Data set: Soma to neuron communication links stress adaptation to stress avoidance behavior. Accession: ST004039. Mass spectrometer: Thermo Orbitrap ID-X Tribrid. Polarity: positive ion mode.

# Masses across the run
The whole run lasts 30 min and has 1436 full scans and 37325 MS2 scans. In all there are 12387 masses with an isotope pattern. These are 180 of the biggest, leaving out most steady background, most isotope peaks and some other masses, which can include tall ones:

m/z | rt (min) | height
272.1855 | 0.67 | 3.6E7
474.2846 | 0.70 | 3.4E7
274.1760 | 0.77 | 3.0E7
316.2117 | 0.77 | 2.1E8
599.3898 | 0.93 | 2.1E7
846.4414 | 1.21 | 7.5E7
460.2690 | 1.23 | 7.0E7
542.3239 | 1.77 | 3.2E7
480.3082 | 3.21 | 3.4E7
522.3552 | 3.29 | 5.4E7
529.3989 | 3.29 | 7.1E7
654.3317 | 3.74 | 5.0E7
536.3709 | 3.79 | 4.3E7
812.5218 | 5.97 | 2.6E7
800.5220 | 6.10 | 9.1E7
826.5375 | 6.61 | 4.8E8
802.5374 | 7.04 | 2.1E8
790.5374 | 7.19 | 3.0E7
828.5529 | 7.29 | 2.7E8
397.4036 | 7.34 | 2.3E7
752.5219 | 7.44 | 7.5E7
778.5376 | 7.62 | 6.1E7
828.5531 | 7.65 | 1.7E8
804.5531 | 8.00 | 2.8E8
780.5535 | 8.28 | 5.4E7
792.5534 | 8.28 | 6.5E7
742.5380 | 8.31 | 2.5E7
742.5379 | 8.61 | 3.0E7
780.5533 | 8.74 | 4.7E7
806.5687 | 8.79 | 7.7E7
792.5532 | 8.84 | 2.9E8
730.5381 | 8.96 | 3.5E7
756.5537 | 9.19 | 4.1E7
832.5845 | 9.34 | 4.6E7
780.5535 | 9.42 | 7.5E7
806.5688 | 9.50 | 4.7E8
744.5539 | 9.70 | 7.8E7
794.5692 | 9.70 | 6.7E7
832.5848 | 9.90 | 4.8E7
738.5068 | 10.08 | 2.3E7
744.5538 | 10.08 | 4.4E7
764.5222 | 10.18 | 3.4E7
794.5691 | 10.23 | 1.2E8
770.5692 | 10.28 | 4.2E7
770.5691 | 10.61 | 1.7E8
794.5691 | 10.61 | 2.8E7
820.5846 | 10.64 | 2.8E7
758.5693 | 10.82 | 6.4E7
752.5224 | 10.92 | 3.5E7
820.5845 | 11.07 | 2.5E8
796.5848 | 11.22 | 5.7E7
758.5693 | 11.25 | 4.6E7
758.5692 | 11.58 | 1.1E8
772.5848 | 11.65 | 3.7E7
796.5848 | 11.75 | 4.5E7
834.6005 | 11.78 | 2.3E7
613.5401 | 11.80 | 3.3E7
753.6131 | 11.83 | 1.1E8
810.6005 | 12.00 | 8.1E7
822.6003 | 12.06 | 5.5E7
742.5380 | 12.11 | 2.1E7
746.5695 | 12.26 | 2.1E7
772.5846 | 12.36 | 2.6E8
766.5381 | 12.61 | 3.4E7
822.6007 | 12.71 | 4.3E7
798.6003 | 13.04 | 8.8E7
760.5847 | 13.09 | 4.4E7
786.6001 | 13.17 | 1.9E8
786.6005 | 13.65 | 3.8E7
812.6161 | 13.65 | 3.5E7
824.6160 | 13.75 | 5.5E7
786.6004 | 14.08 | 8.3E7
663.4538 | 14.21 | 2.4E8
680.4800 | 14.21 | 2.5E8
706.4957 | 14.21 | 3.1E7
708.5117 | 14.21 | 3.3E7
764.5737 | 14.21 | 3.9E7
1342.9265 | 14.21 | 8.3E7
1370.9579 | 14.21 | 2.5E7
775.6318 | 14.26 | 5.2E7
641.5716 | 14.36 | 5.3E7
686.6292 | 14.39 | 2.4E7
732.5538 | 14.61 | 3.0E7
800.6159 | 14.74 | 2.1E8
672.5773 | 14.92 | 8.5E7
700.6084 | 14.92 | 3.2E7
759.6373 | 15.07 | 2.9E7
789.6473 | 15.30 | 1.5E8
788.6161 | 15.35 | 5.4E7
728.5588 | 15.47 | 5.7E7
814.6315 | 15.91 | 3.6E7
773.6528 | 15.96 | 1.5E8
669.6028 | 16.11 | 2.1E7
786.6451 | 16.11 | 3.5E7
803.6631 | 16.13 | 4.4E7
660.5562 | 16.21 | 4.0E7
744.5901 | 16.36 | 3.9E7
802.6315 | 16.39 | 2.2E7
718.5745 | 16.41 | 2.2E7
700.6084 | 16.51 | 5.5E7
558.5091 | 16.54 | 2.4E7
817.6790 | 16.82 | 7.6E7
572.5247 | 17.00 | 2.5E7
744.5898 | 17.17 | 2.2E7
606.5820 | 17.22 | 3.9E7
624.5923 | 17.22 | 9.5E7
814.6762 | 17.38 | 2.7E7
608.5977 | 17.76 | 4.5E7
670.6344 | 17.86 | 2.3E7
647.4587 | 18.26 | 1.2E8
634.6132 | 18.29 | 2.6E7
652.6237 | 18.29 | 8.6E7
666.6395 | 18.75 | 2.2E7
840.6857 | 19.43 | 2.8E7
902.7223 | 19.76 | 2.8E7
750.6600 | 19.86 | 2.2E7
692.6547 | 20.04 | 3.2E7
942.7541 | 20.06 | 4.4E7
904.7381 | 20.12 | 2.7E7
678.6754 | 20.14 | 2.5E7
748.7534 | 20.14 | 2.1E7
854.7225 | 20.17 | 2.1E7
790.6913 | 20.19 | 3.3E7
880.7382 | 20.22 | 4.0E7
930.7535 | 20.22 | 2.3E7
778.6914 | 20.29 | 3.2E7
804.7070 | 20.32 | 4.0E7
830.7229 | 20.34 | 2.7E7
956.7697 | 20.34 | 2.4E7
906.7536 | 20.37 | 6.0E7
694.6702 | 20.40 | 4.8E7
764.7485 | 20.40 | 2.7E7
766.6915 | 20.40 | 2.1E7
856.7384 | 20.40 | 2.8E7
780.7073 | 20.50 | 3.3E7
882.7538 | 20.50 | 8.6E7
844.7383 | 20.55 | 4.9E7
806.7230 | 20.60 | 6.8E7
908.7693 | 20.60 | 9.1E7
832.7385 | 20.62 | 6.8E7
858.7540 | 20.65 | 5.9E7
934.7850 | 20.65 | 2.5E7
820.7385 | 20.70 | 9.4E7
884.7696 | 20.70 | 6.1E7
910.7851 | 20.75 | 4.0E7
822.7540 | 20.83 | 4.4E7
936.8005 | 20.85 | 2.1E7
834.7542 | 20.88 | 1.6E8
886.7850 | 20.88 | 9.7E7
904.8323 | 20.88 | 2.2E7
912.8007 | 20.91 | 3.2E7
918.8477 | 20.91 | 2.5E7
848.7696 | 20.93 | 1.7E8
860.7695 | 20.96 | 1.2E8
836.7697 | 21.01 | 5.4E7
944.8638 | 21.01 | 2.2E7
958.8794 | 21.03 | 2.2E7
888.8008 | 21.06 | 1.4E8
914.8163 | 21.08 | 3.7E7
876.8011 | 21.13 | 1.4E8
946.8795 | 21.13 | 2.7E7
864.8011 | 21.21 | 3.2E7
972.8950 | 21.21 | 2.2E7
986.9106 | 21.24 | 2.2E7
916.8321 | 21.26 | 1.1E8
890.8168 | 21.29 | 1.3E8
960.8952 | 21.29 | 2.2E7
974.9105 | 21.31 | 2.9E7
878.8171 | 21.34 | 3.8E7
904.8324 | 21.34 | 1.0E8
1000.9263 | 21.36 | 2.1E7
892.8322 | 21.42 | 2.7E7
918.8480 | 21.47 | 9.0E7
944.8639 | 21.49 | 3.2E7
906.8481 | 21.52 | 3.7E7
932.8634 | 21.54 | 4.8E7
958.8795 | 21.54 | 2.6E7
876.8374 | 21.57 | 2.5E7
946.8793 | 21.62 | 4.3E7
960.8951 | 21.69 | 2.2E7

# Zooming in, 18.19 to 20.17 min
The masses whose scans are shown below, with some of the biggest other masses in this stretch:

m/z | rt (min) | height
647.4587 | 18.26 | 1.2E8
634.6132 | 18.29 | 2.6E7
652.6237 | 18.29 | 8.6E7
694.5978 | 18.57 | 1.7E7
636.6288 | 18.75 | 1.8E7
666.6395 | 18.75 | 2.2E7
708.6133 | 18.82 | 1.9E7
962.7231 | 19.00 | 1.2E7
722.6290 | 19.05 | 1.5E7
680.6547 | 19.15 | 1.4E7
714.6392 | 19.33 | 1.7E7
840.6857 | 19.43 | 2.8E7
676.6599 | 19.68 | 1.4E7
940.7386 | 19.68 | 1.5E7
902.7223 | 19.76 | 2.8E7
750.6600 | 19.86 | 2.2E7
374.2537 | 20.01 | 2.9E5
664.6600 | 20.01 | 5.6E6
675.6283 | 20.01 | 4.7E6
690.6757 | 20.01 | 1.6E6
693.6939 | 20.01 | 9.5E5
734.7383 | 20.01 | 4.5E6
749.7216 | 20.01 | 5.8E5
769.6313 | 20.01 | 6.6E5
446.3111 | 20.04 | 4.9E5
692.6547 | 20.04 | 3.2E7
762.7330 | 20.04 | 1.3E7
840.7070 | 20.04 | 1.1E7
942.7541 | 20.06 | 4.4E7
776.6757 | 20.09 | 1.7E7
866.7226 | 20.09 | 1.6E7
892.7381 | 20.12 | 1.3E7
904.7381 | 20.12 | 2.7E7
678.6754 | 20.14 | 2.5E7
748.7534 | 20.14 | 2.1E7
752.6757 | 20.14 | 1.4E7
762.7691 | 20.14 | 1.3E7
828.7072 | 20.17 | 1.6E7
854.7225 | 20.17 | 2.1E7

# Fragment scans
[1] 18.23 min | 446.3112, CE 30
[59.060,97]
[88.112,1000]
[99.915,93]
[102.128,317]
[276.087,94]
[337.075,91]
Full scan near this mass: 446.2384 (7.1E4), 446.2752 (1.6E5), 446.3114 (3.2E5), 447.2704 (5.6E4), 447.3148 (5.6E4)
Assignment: Small ions: 102.128 C6H16N+, 88.112 C5H14N+, 59.060 C2H7N2+. Ranked ion formulas (unconfirmed): C23H44NO7+, score 0.37. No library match.

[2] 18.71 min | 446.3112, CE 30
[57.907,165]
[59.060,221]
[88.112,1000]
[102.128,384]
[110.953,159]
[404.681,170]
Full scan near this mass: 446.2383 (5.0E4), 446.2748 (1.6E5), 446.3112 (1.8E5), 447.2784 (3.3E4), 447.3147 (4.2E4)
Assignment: Small ions: 102.128 C6H16N+, 88.112 C5H14N+, 59.060 C2H7N2+. No confident formula. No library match. The spectrum may be mixed.

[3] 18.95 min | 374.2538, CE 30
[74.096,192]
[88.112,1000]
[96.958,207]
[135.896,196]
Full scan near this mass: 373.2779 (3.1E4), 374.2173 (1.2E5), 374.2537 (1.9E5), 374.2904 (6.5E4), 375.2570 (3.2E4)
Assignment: Tentative composition C19H36NO6+. This scan alone may not settle the call. Confidence 0.87. The spectrum may be mixed.
Annotated peaks: 88.112 C5H14N+; 74.096 C4H12N+

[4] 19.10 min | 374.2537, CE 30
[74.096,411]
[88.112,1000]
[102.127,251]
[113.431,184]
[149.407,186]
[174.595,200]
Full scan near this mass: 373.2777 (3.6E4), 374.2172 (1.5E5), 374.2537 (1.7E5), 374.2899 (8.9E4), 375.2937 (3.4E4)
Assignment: Tentative composition C19H36NO6+. Confidence 0.57. The spectrum may be mixed.
Annotated peaks: 102.127 C6H16N+; 88.112 C5H14N+; 74.096 C4H12N+

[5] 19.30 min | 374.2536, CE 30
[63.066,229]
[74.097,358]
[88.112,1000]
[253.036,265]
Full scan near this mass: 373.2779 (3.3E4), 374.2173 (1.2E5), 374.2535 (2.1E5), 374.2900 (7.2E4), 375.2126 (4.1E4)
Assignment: Tentative composition C19H36NO6+. This scan alone may not settle the call. Confidence 0.87.
Annotated peaks: 88.112 C5H14N+; 74.097 C4H12N+

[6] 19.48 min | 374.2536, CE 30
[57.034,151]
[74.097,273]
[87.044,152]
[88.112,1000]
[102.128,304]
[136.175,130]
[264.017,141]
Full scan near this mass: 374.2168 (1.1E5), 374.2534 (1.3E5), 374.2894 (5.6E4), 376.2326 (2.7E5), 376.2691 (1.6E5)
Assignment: Tentative composition C19H36NO6+. Confidence 0.57. The spectrum may be mixed.
Annotated peaks: 102.128 C6H16N+; 88.112 C5H14N+; 87.044 C4H7O2+; 74.097 C4H12N+; 57.034 C3H5O+

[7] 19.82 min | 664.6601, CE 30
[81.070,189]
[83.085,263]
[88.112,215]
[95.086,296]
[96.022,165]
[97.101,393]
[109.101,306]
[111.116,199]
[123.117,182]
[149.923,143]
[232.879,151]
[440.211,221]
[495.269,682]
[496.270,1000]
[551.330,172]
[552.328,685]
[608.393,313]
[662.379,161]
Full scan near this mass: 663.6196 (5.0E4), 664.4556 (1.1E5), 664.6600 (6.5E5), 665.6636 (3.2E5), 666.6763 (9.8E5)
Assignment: Tentative composition C43H86NO3+. This scan alone may not settle the call. Some main peaks are unassigned, so the spectrum may be mixed.

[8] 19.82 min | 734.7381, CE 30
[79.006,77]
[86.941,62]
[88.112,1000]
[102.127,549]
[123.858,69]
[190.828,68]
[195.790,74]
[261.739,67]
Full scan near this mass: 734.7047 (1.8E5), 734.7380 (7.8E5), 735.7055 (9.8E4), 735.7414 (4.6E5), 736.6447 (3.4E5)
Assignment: Small ions: 102.127 C6H16N+, 88.112 C5H14N+. Ranked ion formulas (unconfirmed): C48H96NO3+, score 0.79. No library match.

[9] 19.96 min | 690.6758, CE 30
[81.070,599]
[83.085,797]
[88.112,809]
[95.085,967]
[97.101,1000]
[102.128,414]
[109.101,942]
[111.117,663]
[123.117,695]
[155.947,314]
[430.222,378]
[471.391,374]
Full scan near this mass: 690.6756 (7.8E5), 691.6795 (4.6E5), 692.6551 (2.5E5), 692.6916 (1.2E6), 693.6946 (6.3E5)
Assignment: Formula only (level 4): ion C45H88NO3+; adduct uncertain.
Annotated peaks: 123.117 C9H15+; 111.117 C8H15+; 109.101 C8H13+; 97.101 C7H13+; 95.085 C7H11+; 83.085 C6H11+; 81.070 C6H9+

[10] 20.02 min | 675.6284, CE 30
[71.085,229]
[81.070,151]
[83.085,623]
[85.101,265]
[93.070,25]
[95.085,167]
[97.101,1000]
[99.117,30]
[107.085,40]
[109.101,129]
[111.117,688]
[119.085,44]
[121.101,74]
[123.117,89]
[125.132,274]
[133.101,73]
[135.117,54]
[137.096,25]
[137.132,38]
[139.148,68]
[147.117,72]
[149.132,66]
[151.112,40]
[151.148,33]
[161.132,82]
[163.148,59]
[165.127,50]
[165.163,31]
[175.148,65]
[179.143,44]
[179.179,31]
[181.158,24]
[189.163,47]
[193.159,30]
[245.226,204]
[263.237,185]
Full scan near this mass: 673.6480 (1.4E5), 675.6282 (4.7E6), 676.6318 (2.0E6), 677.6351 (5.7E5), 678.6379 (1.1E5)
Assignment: Tentative composition C44H83O4+. Confidence 0.55.
Annotated peaks: 263.237 C18H31O+; 245.226 C18H29+; 189.163 C14H21+; 179.143 C12H19O+; 175.148 C13H19+; 165.127 C11H17O+; 163.148 C12H19+; 161.132 C12H17+; 151.112 C10H15O+; 149.132 C11H17+; 147.117 C11H15+; 139.148 C10H19+; 135.117 C10H15+; 133.101 C10H13+; 125.132 C9H17+; 123.117 C9H15+; 121.101 C9H13+; 119.085 C9H11+; 111.117 C8H15+; 109.101 C8H13+; 97.101 C7H13+; 95.085 C7H11+; 85.101 C6H13+; 83.085 C6H11+; 81.070 C6H9+; 71.085 C5H11+

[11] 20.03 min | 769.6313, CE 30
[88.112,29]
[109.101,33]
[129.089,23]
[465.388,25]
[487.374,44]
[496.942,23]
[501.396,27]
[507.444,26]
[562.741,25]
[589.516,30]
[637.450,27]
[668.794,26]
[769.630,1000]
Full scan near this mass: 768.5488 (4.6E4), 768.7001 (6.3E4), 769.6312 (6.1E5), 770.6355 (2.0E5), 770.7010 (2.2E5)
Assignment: Composition C47H86NaO6+; not identified further. This scan alone may not settle the call.

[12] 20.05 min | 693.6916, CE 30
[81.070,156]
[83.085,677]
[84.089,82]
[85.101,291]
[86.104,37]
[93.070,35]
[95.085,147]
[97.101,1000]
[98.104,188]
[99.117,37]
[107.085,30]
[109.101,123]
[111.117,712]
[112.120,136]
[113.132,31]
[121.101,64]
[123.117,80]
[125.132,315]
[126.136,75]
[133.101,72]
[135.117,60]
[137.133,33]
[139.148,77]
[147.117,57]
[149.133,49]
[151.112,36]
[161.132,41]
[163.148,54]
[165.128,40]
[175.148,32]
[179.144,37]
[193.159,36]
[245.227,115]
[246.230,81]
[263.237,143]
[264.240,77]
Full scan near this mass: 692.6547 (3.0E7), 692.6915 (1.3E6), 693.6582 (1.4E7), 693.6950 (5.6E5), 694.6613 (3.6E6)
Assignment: Small ions: 139.148 C10H19+, 135.117 C10H15+, 133.101 C10H13+, 125.132 C9H17+, 123.117 C9H15+, 111.117 C8H15+, 109.101 C8H13+, 97.101 C7H13+, 95.085 C7H11+, 85.101 C6H13+, 83.085 C6H11+, 81.070 C6H9+. Ranked ion formulas (unconfirmed): C49H89O+, score 0.23. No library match. The spectrum may be mixed.

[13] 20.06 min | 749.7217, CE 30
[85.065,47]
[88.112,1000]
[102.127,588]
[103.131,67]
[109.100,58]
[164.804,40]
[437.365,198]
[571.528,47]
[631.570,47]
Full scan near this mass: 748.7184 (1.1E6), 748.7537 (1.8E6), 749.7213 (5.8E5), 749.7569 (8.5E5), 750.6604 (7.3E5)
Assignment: Small ions: 102.127 C6H16N+, 88.112 C5H14N+. No confident formula. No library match. The spectrum may be mixed.

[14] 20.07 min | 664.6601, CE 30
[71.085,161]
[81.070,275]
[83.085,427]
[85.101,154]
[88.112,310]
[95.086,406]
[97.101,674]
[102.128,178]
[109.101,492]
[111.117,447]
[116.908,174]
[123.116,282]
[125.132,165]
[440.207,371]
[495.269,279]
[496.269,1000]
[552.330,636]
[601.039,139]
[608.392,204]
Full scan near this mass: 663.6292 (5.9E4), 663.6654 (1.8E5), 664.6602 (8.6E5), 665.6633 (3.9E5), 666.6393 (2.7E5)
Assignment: Tentative composition C43H86NO3+. This scan alone may not settle the call. Confidence 0.78.
Annotated peaks: 125.132 C9H17+; 123.116 C9H15+; 111.117 C8H15+; 109.101 C8H13+; 97.101 C7H13+; 95.086 C7H11+; 85.101 C6H13+; 83.085 C6H11+; 81.070 C6H9+; 71.085 C5H11+

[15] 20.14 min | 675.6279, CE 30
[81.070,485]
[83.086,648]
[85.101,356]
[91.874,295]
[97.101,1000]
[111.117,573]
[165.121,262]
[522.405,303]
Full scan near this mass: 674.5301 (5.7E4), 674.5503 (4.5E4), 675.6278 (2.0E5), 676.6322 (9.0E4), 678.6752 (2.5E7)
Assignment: Tentative composition C44H83O4+.
Annotated peaks: 111.117 C8H15+; 97.101 C7H13+; 85.101 C6H13+; 83.086 C6H11+; 81.070 C6H9+

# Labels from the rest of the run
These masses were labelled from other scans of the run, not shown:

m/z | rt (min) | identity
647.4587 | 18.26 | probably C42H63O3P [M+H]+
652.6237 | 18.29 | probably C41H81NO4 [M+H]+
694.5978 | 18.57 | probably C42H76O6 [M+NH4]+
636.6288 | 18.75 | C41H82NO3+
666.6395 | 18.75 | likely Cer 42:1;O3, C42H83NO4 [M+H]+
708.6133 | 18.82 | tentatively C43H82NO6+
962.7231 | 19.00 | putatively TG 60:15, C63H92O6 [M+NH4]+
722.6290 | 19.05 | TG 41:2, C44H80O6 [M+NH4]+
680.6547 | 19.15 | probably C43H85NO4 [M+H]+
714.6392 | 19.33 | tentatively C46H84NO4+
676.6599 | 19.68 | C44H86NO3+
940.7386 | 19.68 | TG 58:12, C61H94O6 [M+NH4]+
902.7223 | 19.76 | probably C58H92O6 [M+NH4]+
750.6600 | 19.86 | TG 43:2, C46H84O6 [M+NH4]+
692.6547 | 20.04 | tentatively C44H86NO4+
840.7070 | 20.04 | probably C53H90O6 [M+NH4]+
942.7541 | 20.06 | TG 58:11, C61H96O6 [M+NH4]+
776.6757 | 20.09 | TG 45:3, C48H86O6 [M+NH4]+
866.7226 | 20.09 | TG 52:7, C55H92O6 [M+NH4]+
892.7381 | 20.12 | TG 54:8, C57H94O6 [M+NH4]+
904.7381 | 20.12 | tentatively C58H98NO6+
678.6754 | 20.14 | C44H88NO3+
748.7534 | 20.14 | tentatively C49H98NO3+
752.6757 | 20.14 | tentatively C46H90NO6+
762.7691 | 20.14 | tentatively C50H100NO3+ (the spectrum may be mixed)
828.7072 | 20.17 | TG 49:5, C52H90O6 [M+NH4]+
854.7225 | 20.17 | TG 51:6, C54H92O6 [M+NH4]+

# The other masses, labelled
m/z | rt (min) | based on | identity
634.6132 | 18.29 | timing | probably [M+H-H2O]+ of the molecule that gives 652.6237 (C41H81NO4)
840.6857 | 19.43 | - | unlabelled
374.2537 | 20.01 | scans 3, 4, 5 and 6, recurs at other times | tentatively C19H36NO6+ (the spectrum may be mixed) (perhaps background, or a peak's tail)
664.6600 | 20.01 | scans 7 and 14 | tentatively C43H86NO3+ (the spectrum may be mixed)
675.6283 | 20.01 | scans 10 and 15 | tentatively C44H83O4+
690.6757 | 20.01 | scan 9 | C45H88NO3+
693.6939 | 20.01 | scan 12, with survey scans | probably an isotope peak of 692.6916
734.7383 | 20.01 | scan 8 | unlabelled
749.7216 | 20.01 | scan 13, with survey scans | probably an isotope peak of 748.7180
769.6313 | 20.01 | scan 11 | probably C47H86NaO6+
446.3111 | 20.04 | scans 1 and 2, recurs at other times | unlabelled (perhaps background, or a peak's tail)
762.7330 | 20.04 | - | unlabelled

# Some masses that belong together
- At 18.29 min, 2 masses probably come from one molecule, C41H81NO4: 652.6237 [M+H]+ and 634.6132 [M+H-H2O]+.